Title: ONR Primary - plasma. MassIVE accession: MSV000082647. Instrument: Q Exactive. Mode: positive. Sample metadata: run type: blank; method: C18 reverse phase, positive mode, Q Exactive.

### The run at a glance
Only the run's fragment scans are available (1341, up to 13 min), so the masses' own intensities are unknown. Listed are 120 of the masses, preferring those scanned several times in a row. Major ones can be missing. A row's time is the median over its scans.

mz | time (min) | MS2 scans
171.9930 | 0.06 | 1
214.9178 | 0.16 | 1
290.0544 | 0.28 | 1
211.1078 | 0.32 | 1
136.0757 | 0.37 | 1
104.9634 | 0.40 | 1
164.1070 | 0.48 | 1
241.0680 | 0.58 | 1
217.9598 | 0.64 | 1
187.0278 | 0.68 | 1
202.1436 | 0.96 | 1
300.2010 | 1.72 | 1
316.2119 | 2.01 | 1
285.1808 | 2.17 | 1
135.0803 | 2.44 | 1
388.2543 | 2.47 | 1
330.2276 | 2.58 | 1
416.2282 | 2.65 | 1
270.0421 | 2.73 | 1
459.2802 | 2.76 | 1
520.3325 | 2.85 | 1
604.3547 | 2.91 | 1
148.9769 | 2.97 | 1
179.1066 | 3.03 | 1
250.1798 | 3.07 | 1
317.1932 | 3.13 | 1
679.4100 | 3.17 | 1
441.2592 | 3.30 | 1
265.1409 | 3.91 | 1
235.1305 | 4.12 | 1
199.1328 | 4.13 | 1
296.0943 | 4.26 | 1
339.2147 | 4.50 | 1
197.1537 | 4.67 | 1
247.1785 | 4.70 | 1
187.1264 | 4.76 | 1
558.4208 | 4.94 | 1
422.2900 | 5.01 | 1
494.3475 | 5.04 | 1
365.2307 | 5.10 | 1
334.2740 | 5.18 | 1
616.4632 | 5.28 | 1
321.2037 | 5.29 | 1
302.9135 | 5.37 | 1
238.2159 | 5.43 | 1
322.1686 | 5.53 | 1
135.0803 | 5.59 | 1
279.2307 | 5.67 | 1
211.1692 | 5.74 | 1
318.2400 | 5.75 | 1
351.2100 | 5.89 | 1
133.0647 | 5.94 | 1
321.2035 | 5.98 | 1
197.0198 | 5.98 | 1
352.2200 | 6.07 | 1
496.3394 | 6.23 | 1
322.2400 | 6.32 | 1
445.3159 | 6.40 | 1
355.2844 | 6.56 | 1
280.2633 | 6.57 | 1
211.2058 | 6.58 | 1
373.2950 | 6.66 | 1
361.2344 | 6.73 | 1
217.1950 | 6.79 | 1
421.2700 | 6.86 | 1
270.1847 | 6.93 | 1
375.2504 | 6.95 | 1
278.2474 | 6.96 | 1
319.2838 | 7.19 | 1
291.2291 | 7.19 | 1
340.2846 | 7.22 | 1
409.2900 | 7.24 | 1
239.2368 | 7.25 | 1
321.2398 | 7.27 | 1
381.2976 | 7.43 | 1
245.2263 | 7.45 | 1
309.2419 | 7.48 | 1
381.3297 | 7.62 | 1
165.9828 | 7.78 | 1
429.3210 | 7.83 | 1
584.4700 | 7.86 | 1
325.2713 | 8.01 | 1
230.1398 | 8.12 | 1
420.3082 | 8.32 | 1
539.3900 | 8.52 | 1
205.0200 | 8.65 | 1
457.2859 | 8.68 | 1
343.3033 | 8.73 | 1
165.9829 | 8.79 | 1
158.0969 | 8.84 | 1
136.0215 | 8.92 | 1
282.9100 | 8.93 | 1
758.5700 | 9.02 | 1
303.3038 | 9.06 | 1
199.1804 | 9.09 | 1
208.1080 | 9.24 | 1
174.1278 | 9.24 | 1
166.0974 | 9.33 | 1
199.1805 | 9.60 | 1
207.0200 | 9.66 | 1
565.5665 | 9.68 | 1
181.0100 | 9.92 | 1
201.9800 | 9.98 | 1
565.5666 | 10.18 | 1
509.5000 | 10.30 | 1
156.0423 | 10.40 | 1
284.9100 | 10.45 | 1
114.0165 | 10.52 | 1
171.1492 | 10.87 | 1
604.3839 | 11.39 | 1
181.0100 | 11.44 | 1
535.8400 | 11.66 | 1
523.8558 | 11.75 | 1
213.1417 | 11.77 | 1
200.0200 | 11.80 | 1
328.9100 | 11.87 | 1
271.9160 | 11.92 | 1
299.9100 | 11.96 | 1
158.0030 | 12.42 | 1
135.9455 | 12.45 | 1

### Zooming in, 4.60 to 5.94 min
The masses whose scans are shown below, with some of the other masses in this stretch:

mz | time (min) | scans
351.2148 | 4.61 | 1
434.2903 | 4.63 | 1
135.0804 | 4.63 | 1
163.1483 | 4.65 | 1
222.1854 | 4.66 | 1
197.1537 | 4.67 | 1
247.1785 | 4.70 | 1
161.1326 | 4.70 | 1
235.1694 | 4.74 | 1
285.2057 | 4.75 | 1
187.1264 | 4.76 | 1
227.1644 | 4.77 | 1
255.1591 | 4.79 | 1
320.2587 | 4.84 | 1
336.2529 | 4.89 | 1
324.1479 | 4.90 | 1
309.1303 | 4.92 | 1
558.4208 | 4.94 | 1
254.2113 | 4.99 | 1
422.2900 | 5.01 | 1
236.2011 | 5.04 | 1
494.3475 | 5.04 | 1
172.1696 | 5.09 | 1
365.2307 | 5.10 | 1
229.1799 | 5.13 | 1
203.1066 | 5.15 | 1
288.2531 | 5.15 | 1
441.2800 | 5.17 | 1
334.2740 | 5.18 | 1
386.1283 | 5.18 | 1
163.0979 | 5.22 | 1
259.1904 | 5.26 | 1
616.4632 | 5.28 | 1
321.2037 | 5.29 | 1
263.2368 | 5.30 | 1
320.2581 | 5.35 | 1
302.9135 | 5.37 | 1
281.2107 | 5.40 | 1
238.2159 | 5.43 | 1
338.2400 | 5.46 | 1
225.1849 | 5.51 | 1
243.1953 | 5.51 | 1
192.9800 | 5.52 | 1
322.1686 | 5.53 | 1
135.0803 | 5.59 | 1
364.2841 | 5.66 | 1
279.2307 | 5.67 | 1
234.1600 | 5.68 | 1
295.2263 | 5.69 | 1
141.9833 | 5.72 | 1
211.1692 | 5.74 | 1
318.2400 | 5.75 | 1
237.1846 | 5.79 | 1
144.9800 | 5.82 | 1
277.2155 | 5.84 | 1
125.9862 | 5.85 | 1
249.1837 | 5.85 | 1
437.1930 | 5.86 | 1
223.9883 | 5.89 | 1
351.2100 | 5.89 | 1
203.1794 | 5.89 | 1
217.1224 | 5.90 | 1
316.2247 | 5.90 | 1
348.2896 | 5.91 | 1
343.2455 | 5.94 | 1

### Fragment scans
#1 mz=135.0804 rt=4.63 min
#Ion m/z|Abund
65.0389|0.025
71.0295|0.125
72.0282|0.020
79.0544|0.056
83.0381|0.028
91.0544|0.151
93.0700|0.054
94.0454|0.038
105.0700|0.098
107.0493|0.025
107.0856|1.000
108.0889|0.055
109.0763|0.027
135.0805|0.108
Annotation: Likely formula C9H10O ([M+H]+, ion C9H11O+). Estimated probability 0.98. Class: Benzene and substituted derivatives.
Peak formulas, by exact mass:
- 79.0544 C6H7+ loss of C3H4O
- 91.0544 C7H7+ loss of C2H4O
- 93.0700 C7H9+ loss of C2H2O
- 105.0700 C8H9+ loss of CH2O
- 107.0856 C8H11+ loss of CO
- 135.0805 C9H11O+ (precursor)
Structure candidates for C9H10O [M+H]+, most likely first:
- 2,4-Dimethylbenzaldehyde, Cc1ccc(C=O)c(C)c1 15%
- 3,4-Dimethylbenzaldehyde, Cc1ccc(C=O)cc1C 9%
- 3,5-Dimethylbenzaldehyde, Cc1cc(C)cc(C=O)c1 5%
- 2,3-Dimethylbenzaldehyde, Cc1cccc(C=O)c1C 4%
- none of these 67%

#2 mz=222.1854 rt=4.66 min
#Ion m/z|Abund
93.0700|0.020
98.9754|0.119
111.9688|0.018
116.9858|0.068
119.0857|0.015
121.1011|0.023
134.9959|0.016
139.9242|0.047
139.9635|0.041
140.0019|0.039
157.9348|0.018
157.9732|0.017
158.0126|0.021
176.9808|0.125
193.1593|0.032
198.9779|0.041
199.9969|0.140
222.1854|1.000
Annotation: Best ion formula, uncertain: C14H24NO+.

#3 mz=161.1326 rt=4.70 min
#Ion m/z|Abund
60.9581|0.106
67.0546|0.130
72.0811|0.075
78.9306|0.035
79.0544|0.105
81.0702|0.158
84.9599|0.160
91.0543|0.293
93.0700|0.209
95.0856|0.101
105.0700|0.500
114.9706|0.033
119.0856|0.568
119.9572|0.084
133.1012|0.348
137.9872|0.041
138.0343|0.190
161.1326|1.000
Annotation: The ion is C12H17+. Estimated probability 0.99.
Peak formulas, by exact mass:
- 67.0546 C5H7+ loss of C7H10
- 79.0544 C6H7+ loss of C6H10
- 81.0702 C6H9+ loss of C6H8
- 91.0543 C7H7+ loss of C5H10
- 93.0700 C7H9+ loss of C5H8
- 95.0856 C7H11+ loss of C5H6
- 105.0700 C8H9+ loss of C4H8
- 119.0856 C9H11+ loss of C3H6
- 133.1012 C10H13+ loss of C2H4
- 161.1326 C12H17+ (precursor)

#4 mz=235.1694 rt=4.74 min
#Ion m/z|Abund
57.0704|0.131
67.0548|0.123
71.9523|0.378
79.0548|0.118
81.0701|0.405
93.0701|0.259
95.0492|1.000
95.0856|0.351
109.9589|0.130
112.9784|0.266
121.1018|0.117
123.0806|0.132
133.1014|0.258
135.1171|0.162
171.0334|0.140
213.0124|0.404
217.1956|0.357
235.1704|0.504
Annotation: The ion is C15H23O2+. Estimated probability 0.99.
Peak formulas, by exact mass:
- 57.0704 C4H9+ loss of C11H14O2
- 67.0548 C5H7+ loss of C10H16O2
- 79.0548 C6H7+ loss of C9H16O2
- 81.0701 C6H9+ loss of C9H14O2
- 93.0701 C7H9+ loss of C8H14O2
- 95.0492 C6H7O+ loss of C9H16O
- 95.0856 C7H11+ loss of C8H12O2
- 121.1018 C9H13+ loss of C6H10O2
- 123.0806 C8H11O+ loss of C7H12O
- 133.1014 C10H13+ loss of C5H10O2
- 135.1171 C10H15+ loss of C5H8O2
- 235.1704 C15H23O2+ (precursor)
Structure candidates for C15H22O2 [M+H]+, most likely first:
- Polygodial, CC1(C)CCCC2(C)C(C=O)C(C=O)=CCC12 34%
- CC(=O)OC1C=CC2(C)CCC3C(C)CCC132 4%
- 14-deoxy-aspergiketone, C=C1CCC2(O)CC1C(C)C(=O)C2C=C(C)C 4%
- C=C1CCC(C(C)C)C2C=C(C(=O)O)CCC12 4%
- none of these 54%

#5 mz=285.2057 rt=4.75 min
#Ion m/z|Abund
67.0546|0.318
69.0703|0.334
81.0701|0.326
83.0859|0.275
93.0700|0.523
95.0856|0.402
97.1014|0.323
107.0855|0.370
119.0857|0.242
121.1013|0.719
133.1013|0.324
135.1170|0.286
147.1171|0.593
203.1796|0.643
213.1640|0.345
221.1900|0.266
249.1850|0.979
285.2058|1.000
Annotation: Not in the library, but it fragments like Nephromopsic acid (CCCCCCCCCCCCCC1OC(=O)C(C)C1C(=O)O) offset by -42.0470 = -C3H6. 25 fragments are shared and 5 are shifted. Formula C16H28O4, [M+H]+. Treat the relationship as a lead only.
Peak formulas, by exact mass:
- 67.0546 C5H7+
- 69.0703 C5H9+
- 81.0701 C6H9+
- 83.0859 C6H11+
- 93.0700 C7H9+ loss of C9H20O4
- 95.0856 C7H11+ loss of C9H18O4
- 97.1014 C7H13+ loss of C9H16O4
- 107.0855 C8H11+ loss of C8H18O4
- 119.0857 C9H11+
- 121.1013 C9H13+ loss of C7H16O4
- 133.1013 C10H13+
- 135.1170 C10H15+ loss of C6H14O4
- 147.1171 C11H15+
- 203.1796 C15H23+
- 221.1900 C15H25O+ loss of CH2O2 + H2O
- 249.1850 C16H25O2+ loss of 2 H2O
- 285.2058 C16H29O4+ (precursor)

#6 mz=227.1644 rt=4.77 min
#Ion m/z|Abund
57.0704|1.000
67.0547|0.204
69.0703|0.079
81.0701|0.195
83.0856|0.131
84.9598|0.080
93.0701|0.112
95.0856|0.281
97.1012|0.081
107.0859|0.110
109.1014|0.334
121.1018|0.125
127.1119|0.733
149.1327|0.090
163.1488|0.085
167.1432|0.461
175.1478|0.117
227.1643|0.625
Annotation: The ion is C13H23O3+. Estimated probability 0.99.
Peak formulas, by exact mass:
- 57.0704 C4H9+ loss of C9H14O3
- 67.0547 C5H7+ loss of C8H16O3
- 69.0703 C5H9+ loss of C8H14O3
- 81.0701 C6H9+ loss of C7H14O3
- 83.0856 C6H11+ loss of C7H12O3
- 93.0701 C7H9+ loss of C6H14O3
- 95.0856 C7H11+ loss of C6H12O3
- 97.1012 C7H13+ loss of C6H10O3
- 107.0859 C8H11+ loss of C5H12O3
- 109.1014 C8H13+ loss of C5H10O3
- 121.1018 C9H13+ loss of C4H10O3
- 127.1119 C8H15O+ loss of C5H8O2
- 149.1327 C11H17+ loss of C2H6O3
- 163.1488 C12H19+ loss of CH2O2 + H2O
- 167.1432 C11H19O+ loss of C2H4O2
- 227.1643 C13H23O3+ (precursor)

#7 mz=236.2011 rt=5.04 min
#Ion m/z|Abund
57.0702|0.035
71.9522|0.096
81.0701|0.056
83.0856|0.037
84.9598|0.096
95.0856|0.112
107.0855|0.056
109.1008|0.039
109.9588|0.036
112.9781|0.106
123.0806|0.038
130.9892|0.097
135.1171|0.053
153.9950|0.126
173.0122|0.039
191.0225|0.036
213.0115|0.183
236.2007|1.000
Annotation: Best ion formula, uncertain: C15H26NO+. Another ion of the same compound would help confirm this.

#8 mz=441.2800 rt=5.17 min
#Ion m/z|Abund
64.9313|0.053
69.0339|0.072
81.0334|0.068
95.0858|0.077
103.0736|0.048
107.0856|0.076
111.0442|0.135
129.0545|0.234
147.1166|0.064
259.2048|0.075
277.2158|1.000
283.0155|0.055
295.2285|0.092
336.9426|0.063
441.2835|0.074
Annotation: Low-mass fragments fit 147.1166 C11H15+, 111.0442 C6H7O2+, 107.0856 C8H11+, 95.0858 C7H11+, 69.0339 C4H5O+. Ranked ion formulas (unconfirmed): C19H41N2O9+ 0.19.

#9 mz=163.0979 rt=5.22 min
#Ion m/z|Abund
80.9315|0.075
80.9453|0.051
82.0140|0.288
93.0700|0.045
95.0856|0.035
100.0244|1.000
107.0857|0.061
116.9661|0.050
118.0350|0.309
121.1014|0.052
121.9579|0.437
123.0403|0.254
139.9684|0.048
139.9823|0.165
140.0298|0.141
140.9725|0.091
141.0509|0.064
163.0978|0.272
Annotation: Best ion formula, uncertain: C8H11N4+. The call may need more than this one scan. Some main peaks are unassigned, so the spectrum may be mixed.

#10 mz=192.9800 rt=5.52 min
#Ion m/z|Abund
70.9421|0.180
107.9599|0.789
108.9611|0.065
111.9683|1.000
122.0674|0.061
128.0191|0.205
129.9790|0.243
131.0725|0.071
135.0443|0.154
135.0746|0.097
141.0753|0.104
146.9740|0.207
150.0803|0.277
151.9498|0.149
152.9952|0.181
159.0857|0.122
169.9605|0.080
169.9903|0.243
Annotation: Losses from the precursor: CH2O2 to 146.9740.

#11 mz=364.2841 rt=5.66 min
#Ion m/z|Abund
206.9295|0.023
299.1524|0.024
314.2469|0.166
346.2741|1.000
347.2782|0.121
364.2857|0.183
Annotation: Likely formula C22H37NO3 ([M+H]+, ion C22H38NO3+). Estimated probability 0.99.
Peak formulas, by exact mass:
- 314.2469 C21H32NO+
- 346.2741 C22H36NO2+ loss of H2O
- 364.2857 C22H38NO3+ (precursor)

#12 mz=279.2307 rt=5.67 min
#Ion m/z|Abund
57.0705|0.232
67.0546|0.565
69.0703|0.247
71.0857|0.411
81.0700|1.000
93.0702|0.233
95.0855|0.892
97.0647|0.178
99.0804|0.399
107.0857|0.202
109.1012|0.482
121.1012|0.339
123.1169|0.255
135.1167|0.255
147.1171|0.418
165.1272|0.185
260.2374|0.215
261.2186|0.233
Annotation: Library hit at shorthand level: FA 18:2;O | C18H32O3 | [M+H-H2O]+. Class: fatty acid.
Peak formulas, by exact mass:
- 57.0705 C4H9+
- 67.0546 C5H7+
- 69.0703 C5H9+
- 71.0857 C5H11+
- 81.0700 C6H9+ loss of C12H22O2
- 93.0702 C7H9+ loss of C11H22O2
- 95.0855 C7H11+ loss of C11H20O2
- 97.0647 C6H9O+ loss of C12H22O
- 99.0804 C6H11O+ loss of C12H20O
- 107.0857 C8H11+ loss of C10H20O2
- 109.1012 C8H13+ loss of C10H18O2
- 121.1012 C9H13+ loss of C9H18O2
- 123.1169 C9H15+ loss of C9H16O2
- 135.1167 C10H15+ loss of C8H16O2
- 147.1171 C11H15+ loss of C7H16O2
- 165.1272 C11H17O+ loss of C7H14O

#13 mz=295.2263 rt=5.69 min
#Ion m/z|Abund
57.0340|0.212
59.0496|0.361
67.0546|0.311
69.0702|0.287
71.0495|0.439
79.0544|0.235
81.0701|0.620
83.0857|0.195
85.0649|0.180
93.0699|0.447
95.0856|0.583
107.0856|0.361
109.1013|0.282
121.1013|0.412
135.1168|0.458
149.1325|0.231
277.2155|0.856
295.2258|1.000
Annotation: The ion is C18H31O3+. Estimated probability 1.00.
Peak formulas, by exact mass:
- 57.0340 C3H5O+
- 59.0496 C3H7O+
- 67.0546 C5H7+
- 69.0702 C5H9+
- 71.0495 C4H7O+
- 79.0544 C6H7+
- 81.0701 C6H9+
- 83.0857 C6H11+
- 85.0649 C5H9O+
- 93.0699 C7H9+
- 95.0856 C7H11+
- 107.0856 C8H11+ loss of C10H20O3
- 109.1013 C8H13+ loss of C10H18O3
- 121.1013 C9H13+ loss of C9H18O3
- 135.1168 C10H15+ loss of C8H16O3
- 149.1325 C11H17+ loss of C7H14O3
- 277.2155 C18H29O2+ loss of H2O
- 295.2258 C18H31O3+ (precursor)

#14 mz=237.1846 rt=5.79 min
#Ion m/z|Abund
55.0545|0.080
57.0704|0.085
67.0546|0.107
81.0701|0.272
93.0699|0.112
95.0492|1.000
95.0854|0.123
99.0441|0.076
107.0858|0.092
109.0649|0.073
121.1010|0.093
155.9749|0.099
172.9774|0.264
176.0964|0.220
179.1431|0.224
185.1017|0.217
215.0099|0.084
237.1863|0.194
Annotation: The ion is C15H25O2+. Estimated probability 0.99.
Peak formulas, by exact mass:
- 55.0545 C4H7+ loss of C11H18O2
- 57.0704 C4H9+ loss of C11H16O2
- 67.0546 C5H7+ loss of C10H18O2
- 81.0701 C6H9+ loss of C9H16O2
- 93.0699 C7H9+ loss of C8H16O2
- 95.0492 C6H7O+ loss of C9H18O
- 95.0854 C7H11+ loss of C8H14O2
- 99.0441 C5H7O2+ loss of C10H18
- 107.0858 C8H11+ loss of C7H14O2
- 109.0649 C7H9O+ loss of C8H16O
- 121.1010 C9H13+ loss of C6H12O2
- 179.1431 C12H19O+ loss of C3H6O
- 237.1863 C15H25O2+ (precursor)

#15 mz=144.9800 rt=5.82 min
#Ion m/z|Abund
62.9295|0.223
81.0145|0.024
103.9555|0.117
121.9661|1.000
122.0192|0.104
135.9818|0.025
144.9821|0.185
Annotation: Likely inorganic or metal-containing ion. A better scan would help confirm this. Estimated probability 0.78.

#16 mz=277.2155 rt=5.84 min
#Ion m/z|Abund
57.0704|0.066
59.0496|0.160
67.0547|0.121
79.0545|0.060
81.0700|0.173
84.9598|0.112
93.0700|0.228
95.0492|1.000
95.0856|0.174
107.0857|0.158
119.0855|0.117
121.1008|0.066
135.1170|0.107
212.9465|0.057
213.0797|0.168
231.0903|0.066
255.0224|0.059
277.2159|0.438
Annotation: The ion is C18H29O2+. Estimated probability 1.00.
Peak formulas, by exact mass:
- 57.0704 C4H9+
- 59.0496 C3H7O+
- 67.0547 C5H7+
- 79.0545 C6H7+ loss of C12H22O2
- 81.0700 C6H9+ loss of C12H20O2
- 93.0700 C7H9+ loss of C11H20O2
- 95.0492 C6H7O+ loss of C12H22O
- 95.0856 C7H11+ loss of C11H18O2
- 107.0857 C8H11+ loss of C10H18O2
- 119.0855 C9H11+ loss of C9H18O2
- 121.1008 C9H13+ loss of C9H16O2
- 135.1170 C10H15+ loss of C8H14O2
- 277.2159 C18H29O2+ (precursor)

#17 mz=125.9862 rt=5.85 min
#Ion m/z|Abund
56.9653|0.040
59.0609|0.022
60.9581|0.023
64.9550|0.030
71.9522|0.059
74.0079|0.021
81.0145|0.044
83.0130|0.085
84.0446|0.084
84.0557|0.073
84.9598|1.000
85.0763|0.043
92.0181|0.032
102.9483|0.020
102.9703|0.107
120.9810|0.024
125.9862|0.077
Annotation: Probably not a sample metabolite as such: calcium adduct ion, CaC3H4NO2+. Estimated probability 0.65.

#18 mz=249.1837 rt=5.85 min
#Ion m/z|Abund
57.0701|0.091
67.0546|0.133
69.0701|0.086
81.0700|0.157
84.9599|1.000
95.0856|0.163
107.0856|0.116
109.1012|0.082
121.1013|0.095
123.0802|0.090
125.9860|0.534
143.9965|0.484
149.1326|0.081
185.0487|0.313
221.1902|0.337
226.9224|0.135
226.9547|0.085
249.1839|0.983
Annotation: Best ion formula, uncertain: C16H25O2+. The call may need more than this one scan. Some main peaks are unassigned, so the spectrum may be mixed.

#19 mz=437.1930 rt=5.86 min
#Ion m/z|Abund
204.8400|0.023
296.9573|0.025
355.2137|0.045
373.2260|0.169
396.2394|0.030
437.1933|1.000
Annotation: Best ion formula, uncertain: C24H30NaO6+. A better scan would help confirm this.

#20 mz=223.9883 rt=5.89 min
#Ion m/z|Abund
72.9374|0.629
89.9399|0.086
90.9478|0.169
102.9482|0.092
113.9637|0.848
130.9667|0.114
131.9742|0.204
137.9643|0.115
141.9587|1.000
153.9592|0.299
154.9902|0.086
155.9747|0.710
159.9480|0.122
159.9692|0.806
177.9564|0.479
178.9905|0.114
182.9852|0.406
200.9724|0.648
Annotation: Likely inorganic or metal-containing ion. Estimated probability 0.80.

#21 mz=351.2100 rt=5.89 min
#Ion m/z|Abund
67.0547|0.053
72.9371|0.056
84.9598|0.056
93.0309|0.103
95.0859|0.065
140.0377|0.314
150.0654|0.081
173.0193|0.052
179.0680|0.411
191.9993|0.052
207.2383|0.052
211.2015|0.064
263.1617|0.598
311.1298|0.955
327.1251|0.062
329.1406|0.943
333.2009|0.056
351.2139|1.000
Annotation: Low-mass fragments fit 95.0859 C7H11+, 67.0547 C5H7+.

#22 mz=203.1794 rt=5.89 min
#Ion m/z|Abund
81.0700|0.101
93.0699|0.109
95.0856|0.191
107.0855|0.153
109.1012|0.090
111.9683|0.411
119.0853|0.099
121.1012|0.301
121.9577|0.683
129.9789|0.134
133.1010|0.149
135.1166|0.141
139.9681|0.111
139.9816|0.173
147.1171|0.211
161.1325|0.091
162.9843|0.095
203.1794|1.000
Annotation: The ion is C15H23+. Estimated probability 0.94.
Peak formulas, by exact mass:
- 81.0700 C6H9+ loss of C9H14
- 93.0699 C7H9+ loss of C8H14
- 95.0856 C7H11+ loss of C8H12
- 107.0855 C8H11+ loss of C7H12
- 109.1012 C8H13+ loss of C7H10
- 119.0853 C9H11+ loss of C6H12
- 121.1012 C9H13+ loss of C6H10
- 133.1010 C10H13+ loss of C5H10
- 135.1166 C10H15+ loss of C5H8
- 147.1171 C11H15+ loss of C4H8
- 161.1325 C12H17+ loss of C3H6
- 203.1794 C15H23+ (precursor)

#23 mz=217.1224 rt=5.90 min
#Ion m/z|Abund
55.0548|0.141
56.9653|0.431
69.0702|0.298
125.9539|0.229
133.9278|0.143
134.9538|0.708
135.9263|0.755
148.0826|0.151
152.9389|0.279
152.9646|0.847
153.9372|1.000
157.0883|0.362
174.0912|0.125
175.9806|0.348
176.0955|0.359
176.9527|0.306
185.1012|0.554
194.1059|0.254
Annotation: Best ion formula, uncertain: C14H17O2+. Possibly formed in the source. Some main peaks are unassigned, so the spectrum may be mixed.

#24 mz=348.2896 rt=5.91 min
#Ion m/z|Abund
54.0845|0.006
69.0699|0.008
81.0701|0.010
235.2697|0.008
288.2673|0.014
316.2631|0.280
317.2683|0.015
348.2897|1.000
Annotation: The ion is C22H38NO2+. Estimated probability 1.00.
Peak formulas, by exact mass:
- 288.2673 C20H34N+ loss of C2H4O2
- 316.2631 C21H34NO+ loss of CH4O
- 348.2897 C22H38NO2+ (precursor)

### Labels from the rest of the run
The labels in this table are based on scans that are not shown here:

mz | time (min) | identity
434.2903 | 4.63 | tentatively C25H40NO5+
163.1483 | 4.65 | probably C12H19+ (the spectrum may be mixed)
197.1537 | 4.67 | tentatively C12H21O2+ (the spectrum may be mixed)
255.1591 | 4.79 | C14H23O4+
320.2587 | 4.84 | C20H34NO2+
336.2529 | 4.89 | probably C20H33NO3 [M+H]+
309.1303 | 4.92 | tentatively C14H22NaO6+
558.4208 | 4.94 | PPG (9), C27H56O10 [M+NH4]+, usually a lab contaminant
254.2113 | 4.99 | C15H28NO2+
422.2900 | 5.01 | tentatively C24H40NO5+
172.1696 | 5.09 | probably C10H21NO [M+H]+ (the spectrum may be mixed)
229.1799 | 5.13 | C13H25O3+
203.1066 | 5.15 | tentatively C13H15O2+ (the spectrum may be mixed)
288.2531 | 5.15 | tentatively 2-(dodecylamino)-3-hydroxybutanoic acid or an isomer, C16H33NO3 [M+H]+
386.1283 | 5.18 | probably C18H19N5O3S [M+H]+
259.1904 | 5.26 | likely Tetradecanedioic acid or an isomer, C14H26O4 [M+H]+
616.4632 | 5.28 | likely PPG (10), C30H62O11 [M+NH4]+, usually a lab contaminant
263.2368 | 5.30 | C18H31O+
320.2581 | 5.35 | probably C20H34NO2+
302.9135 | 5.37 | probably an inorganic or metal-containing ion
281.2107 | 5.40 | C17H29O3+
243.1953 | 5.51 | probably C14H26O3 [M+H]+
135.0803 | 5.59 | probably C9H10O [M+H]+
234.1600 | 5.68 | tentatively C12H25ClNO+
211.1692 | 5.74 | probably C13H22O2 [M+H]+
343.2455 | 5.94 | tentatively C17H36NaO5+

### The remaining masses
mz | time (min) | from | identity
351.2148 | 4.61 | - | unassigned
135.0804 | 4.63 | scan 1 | probably C9H10O [M+H]+
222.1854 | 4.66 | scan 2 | tentatively C14H24NO+
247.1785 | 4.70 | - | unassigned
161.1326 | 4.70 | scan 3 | C12H17+
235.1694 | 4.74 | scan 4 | C15H23O2+
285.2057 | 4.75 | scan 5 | probably C16H28O4 [M+H]+
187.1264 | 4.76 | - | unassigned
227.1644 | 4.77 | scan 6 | C13H23O3+
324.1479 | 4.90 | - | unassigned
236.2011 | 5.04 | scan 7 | tentatively C15H26NO+
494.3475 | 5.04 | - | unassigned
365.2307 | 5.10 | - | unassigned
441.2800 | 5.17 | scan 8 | unassigned
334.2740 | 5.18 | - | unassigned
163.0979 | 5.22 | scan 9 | tentatively C8H11N4+ (the spectrum may be mixed)
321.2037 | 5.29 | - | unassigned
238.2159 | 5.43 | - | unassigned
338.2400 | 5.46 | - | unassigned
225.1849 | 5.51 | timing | probably [M+H-H2O]+ of the molecule that gives 243.1953 (C14H26O3)
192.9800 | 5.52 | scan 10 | unassigned
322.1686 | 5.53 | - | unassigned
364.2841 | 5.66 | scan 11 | probably C22H37NO3 [M+H]+
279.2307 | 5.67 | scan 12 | putatively FA 18:2;O, C18H32O3 [M+H-H2O]+
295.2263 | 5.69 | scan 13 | C18H31O3+
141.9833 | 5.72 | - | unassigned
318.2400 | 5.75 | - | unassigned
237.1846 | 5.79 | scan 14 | C15H25O2+
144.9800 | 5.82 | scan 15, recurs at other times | probably an inorganic or metal-containing ion (perhaps background, or a peak's tail)
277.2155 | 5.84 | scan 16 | C18H29O2+
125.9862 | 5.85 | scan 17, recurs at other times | probably a calcium adduct ion (perhaps background, or a peak's tail)
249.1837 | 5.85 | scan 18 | tentatively C16H25O2+ (the spectrum may be mixed)
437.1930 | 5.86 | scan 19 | tentatively C24H30NaO6+
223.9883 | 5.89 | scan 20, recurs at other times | probably an inorganic or metal-containing ion (perhaps background, or a peak's tail)
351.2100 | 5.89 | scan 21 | unassigned
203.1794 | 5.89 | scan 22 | C15H23+
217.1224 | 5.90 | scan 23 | tentatively C14H17O2+ (the spectrum may be mixed)
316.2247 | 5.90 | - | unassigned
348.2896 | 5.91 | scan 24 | C22H38NO2+

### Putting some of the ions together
- At 5.51 min, 2 masses probably come from one molecule, C14H26O3: 243.1953 [M+H]+ and 225.1849 [M+H-H2O]+.